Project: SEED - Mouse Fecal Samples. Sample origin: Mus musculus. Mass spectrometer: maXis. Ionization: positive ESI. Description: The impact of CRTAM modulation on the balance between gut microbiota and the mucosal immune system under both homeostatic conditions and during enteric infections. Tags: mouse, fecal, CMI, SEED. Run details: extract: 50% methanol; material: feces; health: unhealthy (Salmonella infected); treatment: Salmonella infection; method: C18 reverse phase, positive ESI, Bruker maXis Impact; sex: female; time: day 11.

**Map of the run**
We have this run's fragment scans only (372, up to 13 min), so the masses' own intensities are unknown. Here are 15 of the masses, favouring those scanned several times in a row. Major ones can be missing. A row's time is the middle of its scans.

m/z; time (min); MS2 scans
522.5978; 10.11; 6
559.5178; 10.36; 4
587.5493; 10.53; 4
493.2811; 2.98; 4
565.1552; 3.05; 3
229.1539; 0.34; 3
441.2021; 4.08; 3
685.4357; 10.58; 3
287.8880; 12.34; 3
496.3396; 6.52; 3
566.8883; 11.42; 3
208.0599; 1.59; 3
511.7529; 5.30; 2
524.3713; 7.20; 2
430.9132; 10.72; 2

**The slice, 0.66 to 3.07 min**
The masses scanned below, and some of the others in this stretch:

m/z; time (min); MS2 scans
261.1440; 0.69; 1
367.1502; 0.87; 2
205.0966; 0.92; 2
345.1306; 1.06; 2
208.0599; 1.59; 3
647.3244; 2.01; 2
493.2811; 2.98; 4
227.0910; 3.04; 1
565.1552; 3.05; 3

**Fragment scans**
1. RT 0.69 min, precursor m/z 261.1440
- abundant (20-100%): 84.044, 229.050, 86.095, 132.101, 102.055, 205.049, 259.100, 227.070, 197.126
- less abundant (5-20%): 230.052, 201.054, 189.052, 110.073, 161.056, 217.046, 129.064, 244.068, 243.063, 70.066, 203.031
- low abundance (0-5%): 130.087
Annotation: C11H21N2O5+; most likely C11H20N2O5 as [M+H]+. No structure assigned. Likely class: Carboxylic acids and derivatives.
Candidates for C11H20N2O5 [M+H]+, with the chance of each: Glu-Leu, CC(C)CC(NC(=O)C(N)CCC(=O)O)C(=O)O (15%) | glutamylisoleucine, CCC(C)C(NC(=O)C(N)CCC(=O)O)C(=O)O (5%) | something else (80%)
Peaks: 84.044 = C4H6NO+ loss of C7H15NO4 | 86.095 = C5H12N+ loss of C6H9NO5 | 102.055 = C4H8NO2+ loss of C7H13NO3 | 129.064 = C5H9N2O2+ loss of C6H12O3 | 132.101 = C6H14NO2+ loss of C5H7NO3

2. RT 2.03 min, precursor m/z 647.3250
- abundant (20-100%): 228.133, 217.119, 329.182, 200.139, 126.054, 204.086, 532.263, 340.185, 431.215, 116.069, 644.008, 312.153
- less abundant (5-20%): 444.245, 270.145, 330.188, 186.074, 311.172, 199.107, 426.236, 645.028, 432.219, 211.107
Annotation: C27H47N6O12+; most likely C27H46N6O12 as [M+H]+. No structure assigned.
Candidates for C27H46N6O12 [M+H]+, with the chance of each: CC(=O)NC1C(NC(=O)CC(N)C(=O)NC(CC(C)C)C(=O)NC(C(=O)N2CCCC2C(=O)O)C(C)O)OC(CO)C(O)C1O (in silico) (14%) | something else (86%)
Peaks: 116.069 = C5H10NO2+ | 126.054 = C6H8NO2+ | 186.074 = C8H12NO4+ | 199.107 = C9H15N2O3+ | 200.139 = C9H18N3O2+ | 211.107 = C10H15N2O3+ | 217.119 = C10H13N6+ | 228.133 = C10H18N3O3+ | 270.145 = C14H22O5+• | 312.153 = C14H22N3O5+ | 340.185 = C16H26N3O5+ | 426.236 = C24H32N3O4+ | 431.215 = C20H33NO9+•

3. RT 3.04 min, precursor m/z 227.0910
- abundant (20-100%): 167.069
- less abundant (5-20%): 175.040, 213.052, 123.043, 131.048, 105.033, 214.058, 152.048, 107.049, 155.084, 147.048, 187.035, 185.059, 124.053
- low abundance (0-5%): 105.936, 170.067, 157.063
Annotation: Ion formula C11H15O5+; adduct and structure open.
Peaks: 105.033 = C7H5O+ loss of C4H10O4 | 107.049 = C7H7O+ loss of C4H8O4 | 123.043 = C7H7O2+ loss of C4H8O3 | 131.048 = C9H7O+ | 167.069 = C9H11O3+ loss of C2H4O2

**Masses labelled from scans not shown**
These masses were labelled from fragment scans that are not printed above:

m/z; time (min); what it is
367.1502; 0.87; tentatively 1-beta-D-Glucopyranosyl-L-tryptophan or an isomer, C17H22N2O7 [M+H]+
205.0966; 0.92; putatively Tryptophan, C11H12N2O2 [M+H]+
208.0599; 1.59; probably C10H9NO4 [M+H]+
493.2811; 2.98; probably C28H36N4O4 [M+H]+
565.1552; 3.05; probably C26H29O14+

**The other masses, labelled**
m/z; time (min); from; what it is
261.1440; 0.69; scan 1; probably C11H20N2O5 [M+H]+
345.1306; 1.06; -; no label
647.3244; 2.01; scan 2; probably C27H46N6O12 [M+H]+
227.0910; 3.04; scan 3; C11H15O5+